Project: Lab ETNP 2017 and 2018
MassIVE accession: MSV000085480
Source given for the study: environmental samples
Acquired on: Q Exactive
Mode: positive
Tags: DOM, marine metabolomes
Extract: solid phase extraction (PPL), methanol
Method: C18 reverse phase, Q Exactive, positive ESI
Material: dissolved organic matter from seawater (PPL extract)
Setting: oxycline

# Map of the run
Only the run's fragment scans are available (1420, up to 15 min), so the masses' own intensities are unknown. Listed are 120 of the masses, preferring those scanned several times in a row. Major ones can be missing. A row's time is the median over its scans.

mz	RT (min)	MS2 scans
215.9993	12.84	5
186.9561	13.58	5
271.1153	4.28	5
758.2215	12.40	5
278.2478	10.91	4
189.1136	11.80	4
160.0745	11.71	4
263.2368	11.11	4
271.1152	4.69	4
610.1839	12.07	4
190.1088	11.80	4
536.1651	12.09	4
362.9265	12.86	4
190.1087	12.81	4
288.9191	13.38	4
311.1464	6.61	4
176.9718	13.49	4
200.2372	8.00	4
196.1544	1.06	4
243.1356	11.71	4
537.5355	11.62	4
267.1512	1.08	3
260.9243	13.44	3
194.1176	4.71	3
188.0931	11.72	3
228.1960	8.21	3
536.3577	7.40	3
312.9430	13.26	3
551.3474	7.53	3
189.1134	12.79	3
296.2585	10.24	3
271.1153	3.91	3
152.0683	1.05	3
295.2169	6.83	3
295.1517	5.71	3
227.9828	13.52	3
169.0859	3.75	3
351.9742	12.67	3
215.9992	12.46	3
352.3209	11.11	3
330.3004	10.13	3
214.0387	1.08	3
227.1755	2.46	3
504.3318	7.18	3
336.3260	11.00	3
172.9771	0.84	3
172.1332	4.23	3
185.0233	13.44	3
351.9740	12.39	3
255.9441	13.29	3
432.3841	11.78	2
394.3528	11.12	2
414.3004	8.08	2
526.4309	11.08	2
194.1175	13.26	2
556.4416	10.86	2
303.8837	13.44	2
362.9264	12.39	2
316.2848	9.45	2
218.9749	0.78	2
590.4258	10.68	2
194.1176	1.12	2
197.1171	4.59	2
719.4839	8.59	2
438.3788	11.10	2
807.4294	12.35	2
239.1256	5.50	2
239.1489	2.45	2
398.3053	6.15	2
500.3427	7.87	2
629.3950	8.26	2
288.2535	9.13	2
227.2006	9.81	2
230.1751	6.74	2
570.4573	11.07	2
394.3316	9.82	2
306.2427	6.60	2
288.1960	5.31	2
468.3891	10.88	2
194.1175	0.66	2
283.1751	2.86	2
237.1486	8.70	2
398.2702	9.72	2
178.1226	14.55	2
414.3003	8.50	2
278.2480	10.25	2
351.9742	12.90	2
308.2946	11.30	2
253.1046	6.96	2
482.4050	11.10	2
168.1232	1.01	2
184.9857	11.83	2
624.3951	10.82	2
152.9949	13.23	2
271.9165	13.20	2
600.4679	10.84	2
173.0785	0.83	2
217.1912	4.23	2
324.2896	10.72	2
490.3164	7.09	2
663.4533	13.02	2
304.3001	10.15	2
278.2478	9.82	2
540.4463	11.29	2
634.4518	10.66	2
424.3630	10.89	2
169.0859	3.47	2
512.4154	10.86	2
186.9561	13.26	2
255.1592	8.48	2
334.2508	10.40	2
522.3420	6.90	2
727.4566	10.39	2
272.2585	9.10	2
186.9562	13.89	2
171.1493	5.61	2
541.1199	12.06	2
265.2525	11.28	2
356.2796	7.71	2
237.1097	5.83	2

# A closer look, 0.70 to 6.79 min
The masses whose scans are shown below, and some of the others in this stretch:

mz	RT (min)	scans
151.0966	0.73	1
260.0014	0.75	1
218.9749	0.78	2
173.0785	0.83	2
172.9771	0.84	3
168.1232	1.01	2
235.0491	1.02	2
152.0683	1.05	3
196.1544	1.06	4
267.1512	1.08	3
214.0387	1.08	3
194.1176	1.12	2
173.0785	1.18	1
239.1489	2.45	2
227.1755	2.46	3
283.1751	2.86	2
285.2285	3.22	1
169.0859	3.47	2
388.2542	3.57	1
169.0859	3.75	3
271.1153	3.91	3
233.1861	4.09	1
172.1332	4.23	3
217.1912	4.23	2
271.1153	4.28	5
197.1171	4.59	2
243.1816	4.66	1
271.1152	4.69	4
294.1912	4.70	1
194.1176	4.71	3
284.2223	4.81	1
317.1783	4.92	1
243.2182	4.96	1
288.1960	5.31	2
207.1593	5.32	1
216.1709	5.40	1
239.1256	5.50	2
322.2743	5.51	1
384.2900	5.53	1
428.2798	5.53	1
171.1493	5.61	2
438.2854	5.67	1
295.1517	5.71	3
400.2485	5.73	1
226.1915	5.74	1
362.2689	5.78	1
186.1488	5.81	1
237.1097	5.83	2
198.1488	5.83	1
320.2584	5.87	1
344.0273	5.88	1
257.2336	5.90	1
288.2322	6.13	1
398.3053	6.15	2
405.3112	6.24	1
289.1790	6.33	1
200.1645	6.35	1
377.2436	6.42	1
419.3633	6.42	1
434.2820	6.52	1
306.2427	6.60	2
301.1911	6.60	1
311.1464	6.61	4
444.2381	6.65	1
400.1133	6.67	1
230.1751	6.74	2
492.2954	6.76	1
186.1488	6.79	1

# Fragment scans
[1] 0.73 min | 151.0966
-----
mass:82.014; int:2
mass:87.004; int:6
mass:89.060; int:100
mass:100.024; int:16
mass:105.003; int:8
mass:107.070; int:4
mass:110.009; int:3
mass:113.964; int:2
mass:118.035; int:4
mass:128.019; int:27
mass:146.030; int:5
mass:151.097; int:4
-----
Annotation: [M+H]+ of C6H14O4, probably Triethylene glycol, OCCOCCOCCO. Estimated probability 0.80.
Structure candidates for C6H14O4 [M+H]+, most likely first: Triethylene glycol, OCCOCCOCCO, p=80%; other, p=20%

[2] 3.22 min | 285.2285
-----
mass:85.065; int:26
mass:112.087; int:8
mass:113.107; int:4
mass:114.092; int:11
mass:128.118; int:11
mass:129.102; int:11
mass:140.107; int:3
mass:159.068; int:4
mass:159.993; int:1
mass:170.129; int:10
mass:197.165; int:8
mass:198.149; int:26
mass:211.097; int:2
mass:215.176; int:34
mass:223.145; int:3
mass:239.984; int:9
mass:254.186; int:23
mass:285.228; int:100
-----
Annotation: Mass differences fit CH5N to 254.186. Assigned product ions: 215.176 C11H23N2O2+, 198.149 C11H20NO2+, 85.065 C5H9O+. Tentative composition C14H29N4O2+. Estimated probability 0.51.

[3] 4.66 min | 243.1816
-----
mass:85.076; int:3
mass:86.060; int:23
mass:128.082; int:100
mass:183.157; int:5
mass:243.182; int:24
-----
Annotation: Peaks explained: 128.082 C5H10N3O+, 86.060 C4H8NO+. Formula only (level 4): C11H22N4O2, [M+H]+.

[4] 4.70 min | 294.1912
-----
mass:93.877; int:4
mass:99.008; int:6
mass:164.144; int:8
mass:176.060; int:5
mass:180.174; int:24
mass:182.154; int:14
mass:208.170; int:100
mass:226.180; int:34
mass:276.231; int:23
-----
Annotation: Formula candidates: C13H28NO6+ 0.89. Assuming C13H28NO6+: fragment formulas: 182.154 C11H20NO+, 180.174 C12H22N+, 164.144 C11H18N+, 99.008 C4H3O3+. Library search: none.

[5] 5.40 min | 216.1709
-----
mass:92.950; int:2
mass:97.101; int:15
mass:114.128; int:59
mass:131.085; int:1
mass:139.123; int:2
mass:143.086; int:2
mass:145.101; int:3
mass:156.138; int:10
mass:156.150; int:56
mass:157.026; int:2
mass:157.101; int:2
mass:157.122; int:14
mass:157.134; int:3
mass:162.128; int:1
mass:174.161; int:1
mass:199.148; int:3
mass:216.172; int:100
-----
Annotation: Mass differences fit C2H4O2 to 156.150. Low-mass fragments fit 157.122 C9H17O2+, 156.150 C8H18N3+, 156.138 C9H18NO+, 114.128 C7H16N+, 97.101 C7H13+. Formula candidates: C10H22N3O2+ 0.41. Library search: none.

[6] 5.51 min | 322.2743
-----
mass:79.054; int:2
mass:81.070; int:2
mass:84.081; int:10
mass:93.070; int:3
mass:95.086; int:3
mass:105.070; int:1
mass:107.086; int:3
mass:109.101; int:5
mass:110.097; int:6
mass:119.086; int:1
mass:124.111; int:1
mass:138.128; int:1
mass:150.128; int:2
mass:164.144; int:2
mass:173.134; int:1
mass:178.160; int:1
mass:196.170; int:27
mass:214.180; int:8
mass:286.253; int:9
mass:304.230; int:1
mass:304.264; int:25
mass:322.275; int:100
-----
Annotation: Assigned product ions: 304.264 C20H34NO+, 286.253 C20H32N+, 196.170 C12H22NO+, 84.081 C5H10N+. Likely formula C20H35NO2 ([M+H]+, ion C20H36NO2+). Estimated probability 0.85.
Structure candidates for C20H35NO2 [M+H]+, most likely first: CCC(O)C(C)=CCC(C)C=C1CN2CCCCC2C(C)(O)C1, p=35%; CC(=CCC(C)C=C1CN2CCCCC2C(C)(O)C1)CC(C)O, p=6%; CC1CC(O)CC(C)C1CC1=NC(C2CCCCC2)C(O)CC1, p=3%; other, p=56%

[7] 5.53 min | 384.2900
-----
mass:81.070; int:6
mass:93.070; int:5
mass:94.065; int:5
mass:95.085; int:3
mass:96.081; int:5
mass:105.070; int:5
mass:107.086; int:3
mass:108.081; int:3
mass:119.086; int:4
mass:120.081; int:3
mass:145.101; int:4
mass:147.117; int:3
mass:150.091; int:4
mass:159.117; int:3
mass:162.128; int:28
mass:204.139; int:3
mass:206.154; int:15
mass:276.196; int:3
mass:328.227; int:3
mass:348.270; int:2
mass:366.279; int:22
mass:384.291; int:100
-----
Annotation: Assigned product ions: 366.279 C25H36NO+, 206.154 C13H20NO+, 162.128 C11H16N+, 81.070 C6H9+. Composition C25H38NO2+; not identified further. Estimated probability 1.00.

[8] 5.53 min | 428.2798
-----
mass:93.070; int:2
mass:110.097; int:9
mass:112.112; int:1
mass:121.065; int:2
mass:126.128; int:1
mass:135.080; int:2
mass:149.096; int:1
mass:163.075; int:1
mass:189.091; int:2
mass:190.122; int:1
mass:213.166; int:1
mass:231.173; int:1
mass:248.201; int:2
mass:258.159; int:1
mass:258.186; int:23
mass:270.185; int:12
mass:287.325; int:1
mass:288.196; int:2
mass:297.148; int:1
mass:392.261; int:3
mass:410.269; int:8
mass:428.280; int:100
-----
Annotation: Assigned ions: 270.185 C18H24NO+, 258.186 C17H24NO+, 110.097 C7H12N+. Composition C26H38NO4+; not identified further. Estimated probability 0.99.

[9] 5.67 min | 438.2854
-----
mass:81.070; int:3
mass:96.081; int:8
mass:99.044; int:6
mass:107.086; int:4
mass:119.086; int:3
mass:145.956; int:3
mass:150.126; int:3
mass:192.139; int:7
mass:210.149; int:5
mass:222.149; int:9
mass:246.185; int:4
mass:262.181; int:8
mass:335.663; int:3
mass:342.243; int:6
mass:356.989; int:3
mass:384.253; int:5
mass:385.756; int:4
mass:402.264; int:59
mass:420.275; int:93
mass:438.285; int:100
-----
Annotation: Assigned product ions: 420.275 C24H38NO5+, 402.264 C24H36NO4+, 262.181 C16H24NO2+, 222.149 C13H20NO2+. Composition C24H40NO6+; not identified further. Estimated probability 0.99.

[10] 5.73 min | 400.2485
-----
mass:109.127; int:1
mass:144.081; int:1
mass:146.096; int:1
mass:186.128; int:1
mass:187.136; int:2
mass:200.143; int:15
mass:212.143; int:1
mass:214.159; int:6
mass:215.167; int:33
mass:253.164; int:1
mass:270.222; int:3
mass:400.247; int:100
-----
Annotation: Fragment formulas: 270.222 C19H28N+, 214.159 C15H20N+, 212.143 C15H18N+, 200.143 C14H18N+. Tentative composition C24H34NO4+. Estimated probability 0.77.

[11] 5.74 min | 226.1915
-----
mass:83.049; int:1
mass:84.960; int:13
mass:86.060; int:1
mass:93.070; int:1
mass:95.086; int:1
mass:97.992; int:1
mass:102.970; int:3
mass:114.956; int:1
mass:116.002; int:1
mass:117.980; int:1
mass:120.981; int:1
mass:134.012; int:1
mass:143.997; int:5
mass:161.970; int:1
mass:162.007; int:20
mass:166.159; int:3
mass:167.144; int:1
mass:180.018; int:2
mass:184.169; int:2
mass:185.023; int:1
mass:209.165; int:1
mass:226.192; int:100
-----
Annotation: Low-mass fragments fit 166.159 C11H20N+, 86.060 C4H8NO+, 83.049 C5H7O+. No formula scored well. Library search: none.

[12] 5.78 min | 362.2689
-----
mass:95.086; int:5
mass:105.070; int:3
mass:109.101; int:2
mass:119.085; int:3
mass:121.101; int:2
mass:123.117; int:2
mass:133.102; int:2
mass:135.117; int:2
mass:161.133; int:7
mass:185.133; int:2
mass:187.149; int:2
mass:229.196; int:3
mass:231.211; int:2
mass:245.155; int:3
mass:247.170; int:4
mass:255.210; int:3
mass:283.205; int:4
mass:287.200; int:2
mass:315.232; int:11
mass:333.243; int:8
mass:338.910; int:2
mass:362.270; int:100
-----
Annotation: Fragment formulas: 333.243 C21H33O3+, 315.232 C21H31O2+, 283.205 C20H27O+, 247.170 C16H23O2+, 161.133 C12H17+, 95.086 C7H11+. Composition C22H36NO3+; not identified further. Estimated probability 0.98.
Structure candidates for C22H35NO3 [M+H]+, most likely first: CCOC(=O)C1(C)CCCC2(C)C3CCC4(C)CC3(CCC12)CC4=NO, p=16%; COC(=O)C1(C)CCCC2(C)C3CCC4(C)CC3(CCC12)CC(=O)N4C, p=5%; CON=C1CC23CCC4C(C)(C(=O)OC)CCCC4(C)C2CCC1(C)C3, p=5%; COC(=O)CCC12C3C(C(C)C)CCC1(C)C1CCC4(C(O)CCC42)N13 (in silico), p=5%; other, p=69%

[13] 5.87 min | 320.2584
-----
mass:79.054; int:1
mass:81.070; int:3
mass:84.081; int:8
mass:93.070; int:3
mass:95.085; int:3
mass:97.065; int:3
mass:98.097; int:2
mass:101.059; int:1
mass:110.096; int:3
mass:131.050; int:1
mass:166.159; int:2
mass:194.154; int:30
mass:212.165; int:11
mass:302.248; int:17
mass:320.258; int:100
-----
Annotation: Likely formula C20H33NO2 ([M+H]+, ion C20H34NO2+). Estimated probability 0.75.

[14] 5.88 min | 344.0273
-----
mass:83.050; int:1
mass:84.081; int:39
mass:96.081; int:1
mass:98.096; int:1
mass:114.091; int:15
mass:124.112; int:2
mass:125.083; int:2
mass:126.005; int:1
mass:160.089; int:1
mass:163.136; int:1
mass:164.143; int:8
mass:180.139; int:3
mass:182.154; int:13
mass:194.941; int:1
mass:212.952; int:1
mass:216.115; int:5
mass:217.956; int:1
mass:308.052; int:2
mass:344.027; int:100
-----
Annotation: Low-mass fragments fit 114.091 C6H12NO+, 84.081 C5H10N+. No formula scored well. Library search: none.

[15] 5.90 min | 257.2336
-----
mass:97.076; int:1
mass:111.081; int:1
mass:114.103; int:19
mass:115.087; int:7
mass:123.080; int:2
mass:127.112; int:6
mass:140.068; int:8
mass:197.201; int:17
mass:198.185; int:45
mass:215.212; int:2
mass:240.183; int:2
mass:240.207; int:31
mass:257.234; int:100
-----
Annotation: Assigned ions: 240.207 C13H26N3O+, 198.185 C12H24NO+, 197.201 C12H25N2+, 127.112 C8H15O+, 115.087 C5H11N2O+, 114.103 C5H12N3+. Level 3: related to the [M+H]+ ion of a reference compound, CCCCCCCCCC(=O)NCCCCN=C(N)N, with -C2H4 (-28.0313 Da). Formula C13H28N4O, [M+H]+. Most simply C2H4 fewer (chain two carbons shorter), position undetermined.

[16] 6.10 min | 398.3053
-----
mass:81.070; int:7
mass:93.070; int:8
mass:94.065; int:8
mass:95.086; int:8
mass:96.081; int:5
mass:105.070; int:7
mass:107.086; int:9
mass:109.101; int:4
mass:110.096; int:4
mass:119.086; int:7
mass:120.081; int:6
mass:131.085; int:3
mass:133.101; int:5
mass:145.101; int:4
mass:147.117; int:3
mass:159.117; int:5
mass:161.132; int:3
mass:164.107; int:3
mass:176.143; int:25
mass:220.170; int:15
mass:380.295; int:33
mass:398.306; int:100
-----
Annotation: Assigned product ions: 380.295 C26H38NO+, 176.143 C12H18N+. Composition C26H40NO2+; not identified further. Estimated probability 1.00.

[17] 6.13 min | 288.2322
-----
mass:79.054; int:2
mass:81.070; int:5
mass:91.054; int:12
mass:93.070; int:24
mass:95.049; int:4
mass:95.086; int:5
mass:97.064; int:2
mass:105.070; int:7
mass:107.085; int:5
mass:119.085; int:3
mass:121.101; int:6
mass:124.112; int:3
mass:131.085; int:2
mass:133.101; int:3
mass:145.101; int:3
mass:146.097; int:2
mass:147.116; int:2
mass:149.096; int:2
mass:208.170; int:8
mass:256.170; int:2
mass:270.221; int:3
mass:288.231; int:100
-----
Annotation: Fragment formulas: 93.070 C7H9+, 91.054 C7H7+. Composition C19H30NO+; not identified further. Estimated probability 1.00.

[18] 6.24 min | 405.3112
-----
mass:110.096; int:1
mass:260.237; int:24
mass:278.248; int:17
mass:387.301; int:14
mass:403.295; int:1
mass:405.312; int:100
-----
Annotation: Fragments: 387.301 C24H39N2O2+, 278.248 C18H32NO+, 260.237 C18H30N+. Composition C24H41N2O3+; not identified further. Estimated probability 0.99.

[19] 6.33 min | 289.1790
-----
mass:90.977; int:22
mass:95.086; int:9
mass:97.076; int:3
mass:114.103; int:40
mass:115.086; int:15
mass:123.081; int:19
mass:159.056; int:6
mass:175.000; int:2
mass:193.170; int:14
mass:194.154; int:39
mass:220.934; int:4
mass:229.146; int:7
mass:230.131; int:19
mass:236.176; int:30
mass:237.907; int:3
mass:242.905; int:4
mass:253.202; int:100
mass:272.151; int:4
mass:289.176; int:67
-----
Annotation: Mass differences fit HCl to 253.202. Low-mass fragments fit 123.081 C8H11O+, 115.086 C5H11N2O+, 114.103 C5H12N3+, 95.086 C7H11+. Formula candidates: C13H26ClN4O+ 0.09. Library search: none.

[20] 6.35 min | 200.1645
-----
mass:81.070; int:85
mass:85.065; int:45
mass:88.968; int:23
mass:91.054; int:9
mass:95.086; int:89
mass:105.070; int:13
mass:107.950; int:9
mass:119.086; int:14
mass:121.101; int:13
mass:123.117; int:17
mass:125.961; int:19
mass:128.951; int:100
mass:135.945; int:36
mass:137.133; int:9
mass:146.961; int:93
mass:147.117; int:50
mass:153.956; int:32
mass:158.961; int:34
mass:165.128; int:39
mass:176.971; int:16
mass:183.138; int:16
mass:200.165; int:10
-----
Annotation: Mass differences fit NH3 to 183.138, H2O + NH3 to 165.128. Assigned ions: 147.117 C11H15+, 95.086 C7H11+, 85.065 C5H9O+, 81.070 C6H9+. Composition C11H22NO2+; not identified further. Estimated probability 0.96.

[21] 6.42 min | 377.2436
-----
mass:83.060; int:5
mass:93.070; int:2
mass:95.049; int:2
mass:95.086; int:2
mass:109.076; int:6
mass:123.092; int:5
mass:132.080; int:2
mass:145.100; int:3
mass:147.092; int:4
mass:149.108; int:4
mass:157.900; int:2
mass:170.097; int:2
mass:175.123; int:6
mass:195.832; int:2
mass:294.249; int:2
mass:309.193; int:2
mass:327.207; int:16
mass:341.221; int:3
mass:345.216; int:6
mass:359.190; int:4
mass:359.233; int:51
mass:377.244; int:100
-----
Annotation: Assigned ions: 359.233 C21H31N2O3+, 327.207 C20H27N2O2+. Likely formula C21H32N2O4 ([M+H]+, ion C21H33N2O4+). Estimated probability 0.94.

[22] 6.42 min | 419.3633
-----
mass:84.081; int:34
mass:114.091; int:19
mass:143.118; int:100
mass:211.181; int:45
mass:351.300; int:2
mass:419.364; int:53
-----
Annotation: Assigned ions: 211.181 C12H23N2O+, 143.118 C7H15N2O+, 114.091 C6H12NO+, 84.081 C5H10N+. Likely formula C26H46N2O2 ([M+H]+, ion C26H47N2O2+). Estimated probability 0.75.

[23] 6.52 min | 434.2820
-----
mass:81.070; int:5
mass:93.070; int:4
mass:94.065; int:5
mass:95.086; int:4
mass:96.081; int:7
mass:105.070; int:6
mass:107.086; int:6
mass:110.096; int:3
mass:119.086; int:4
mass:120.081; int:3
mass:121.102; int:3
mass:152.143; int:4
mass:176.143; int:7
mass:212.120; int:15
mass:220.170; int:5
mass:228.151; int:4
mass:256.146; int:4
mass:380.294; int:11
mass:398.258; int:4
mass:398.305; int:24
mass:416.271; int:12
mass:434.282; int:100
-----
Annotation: Mass differences fit H2O to 416.271, HCl to 398.305. Formula candidates: C26H41ClNO2+ 0.55. If right, neutral C26H40ClNO2, [M+H]+. Assuming C26H41ClNO2+: assigned ions: 416.271 C26H39ClNO+, 398.305 C26H40NO2+, 212.120 C12H19ClN+. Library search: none.

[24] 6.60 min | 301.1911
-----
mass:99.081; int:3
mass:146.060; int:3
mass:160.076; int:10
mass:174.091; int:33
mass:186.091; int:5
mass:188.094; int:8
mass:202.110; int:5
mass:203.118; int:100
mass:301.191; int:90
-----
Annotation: Fragment formulas: 203.118 C12H15N2O+, 174.091 C11H12NO+. Composition C18H25N2O2+; not identified further. Estimated probability 0.99.

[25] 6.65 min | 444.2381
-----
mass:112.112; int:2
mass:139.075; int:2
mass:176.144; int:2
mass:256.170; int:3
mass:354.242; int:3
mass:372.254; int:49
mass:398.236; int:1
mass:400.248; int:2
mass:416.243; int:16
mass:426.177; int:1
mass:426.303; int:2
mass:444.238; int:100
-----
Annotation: Assigned ions: 416.243 C24H34NO5+, 372.254 C23H34NO3+, 256.170 C17H22NO+. Tentative composition C25H34NO6+. Estimated probability 0.74.

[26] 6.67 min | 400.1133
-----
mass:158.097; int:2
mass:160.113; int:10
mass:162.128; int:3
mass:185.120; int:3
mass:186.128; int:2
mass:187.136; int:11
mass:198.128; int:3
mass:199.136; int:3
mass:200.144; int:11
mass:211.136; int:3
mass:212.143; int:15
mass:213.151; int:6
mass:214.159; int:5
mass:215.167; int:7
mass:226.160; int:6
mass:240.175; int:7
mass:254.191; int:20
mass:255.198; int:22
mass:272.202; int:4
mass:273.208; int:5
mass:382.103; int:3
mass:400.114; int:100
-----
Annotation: Mass differences fit H2O to 382.103. Low-mass fragments fit 162.128 C11H16N+, 160.113 C11H14N+, 158.097 C11H12N+. No formula scored well. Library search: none.

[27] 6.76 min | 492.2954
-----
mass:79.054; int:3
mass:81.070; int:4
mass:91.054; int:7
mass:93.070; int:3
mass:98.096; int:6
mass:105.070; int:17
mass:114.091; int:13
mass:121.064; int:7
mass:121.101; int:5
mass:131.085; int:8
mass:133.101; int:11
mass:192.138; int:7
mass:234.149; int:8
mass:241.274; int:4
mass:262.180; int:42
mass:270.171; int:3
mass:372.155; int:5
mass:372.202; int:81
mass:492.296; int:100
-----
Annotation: Tentative composition C27H42NO7+. Estimated probability 0.68.

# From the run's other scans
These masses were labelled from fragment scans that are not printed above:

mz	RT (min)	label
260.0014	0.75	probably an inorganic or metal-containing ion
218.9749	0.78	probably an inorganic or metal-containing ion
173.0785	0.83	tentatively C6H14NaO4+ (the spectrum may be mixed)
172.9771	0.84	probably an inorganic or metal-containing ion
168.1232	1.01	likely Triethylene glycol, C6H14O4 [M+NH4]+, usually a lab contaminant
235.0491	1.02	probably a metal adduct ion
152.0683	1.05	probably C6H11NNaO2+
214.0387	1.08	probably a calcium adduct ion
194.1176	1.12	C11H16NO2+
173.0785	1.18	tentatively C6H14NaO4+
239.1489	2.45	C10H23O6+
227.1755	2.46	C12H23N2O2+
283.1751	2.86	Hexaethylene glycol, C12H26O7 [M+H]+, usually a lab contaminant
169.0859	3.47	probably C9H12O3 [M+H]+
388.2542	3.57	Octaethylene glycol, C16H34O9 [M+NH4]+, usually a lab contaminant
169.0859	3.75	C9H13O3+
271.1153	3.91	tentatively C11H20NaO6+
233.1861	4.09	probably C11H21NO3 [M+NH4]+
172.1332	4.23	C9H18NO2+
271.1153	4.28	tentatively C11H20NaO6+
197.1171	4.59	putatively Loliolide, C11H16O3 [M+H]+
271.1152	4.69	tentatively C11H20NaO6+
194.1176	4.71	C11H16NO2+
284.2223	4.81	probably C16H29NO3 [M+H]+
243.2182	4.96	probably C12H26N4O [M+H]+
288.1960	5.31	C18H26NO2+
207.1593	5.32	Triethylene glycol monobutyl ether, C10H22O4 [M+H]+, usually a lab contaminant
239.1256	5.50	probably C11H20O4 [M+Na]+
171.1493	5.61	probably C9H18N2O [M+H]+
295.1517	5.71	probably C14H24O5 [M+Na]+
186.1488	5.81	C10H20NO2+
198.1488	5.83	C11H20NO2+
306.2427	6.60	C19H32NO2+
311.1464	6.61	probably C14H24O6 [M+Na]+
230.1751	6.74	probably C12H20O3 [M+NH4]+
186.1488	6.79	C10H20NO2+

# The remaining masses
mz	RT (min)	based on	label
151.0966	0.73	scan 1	likely Triethylene glycol, C6H14O4 [M+H]+, usually a lab contaminant
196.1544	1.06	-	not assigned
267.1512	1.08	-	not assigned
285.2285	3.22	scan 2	tentatively C14H29N4O2+
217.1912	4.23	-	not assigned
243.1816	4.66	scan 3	probably C11H22N4O2 [M+H]+
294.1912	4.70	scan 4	not assigned
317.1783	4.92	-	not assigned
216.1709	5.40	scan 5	not assigned
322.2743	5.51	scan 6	probably C20H35NO2 [M+H]+
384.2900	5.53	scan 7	C25H38NO2+
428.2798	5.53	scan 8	C26H38NO4+
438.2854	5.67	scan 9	C24H40NO6+
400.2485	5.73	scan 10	tentatively C24H34NO4+
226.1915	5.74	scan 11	not assigned
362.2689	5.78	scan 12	C22H36NO3+
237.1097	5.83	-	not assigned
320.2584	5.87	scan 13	probably C20H33NO2 [M+H]+
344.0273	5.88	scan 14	not assigned
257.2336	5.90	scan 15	probably C13H28N4O [M+H]+
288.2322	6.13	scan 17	C19H30NO+
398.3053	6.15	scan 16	C26H40NO2+
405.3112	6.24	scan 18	C24H41N2O3+
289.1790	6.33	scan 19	not assigned
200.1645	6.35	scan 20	C11H22NO2+
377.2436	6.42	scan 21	probably C21H32N2O4 [M+H]+
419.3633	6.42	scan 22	probably C26H46N2O2 [M+H]+
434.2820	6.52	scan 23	not assigned
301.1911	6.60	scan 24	C18H25N2O2+
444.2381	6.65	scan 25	tentatively C25H34NO6+
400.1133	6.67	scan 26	not assigned
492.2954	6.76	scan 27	tentatively C27H42NO7+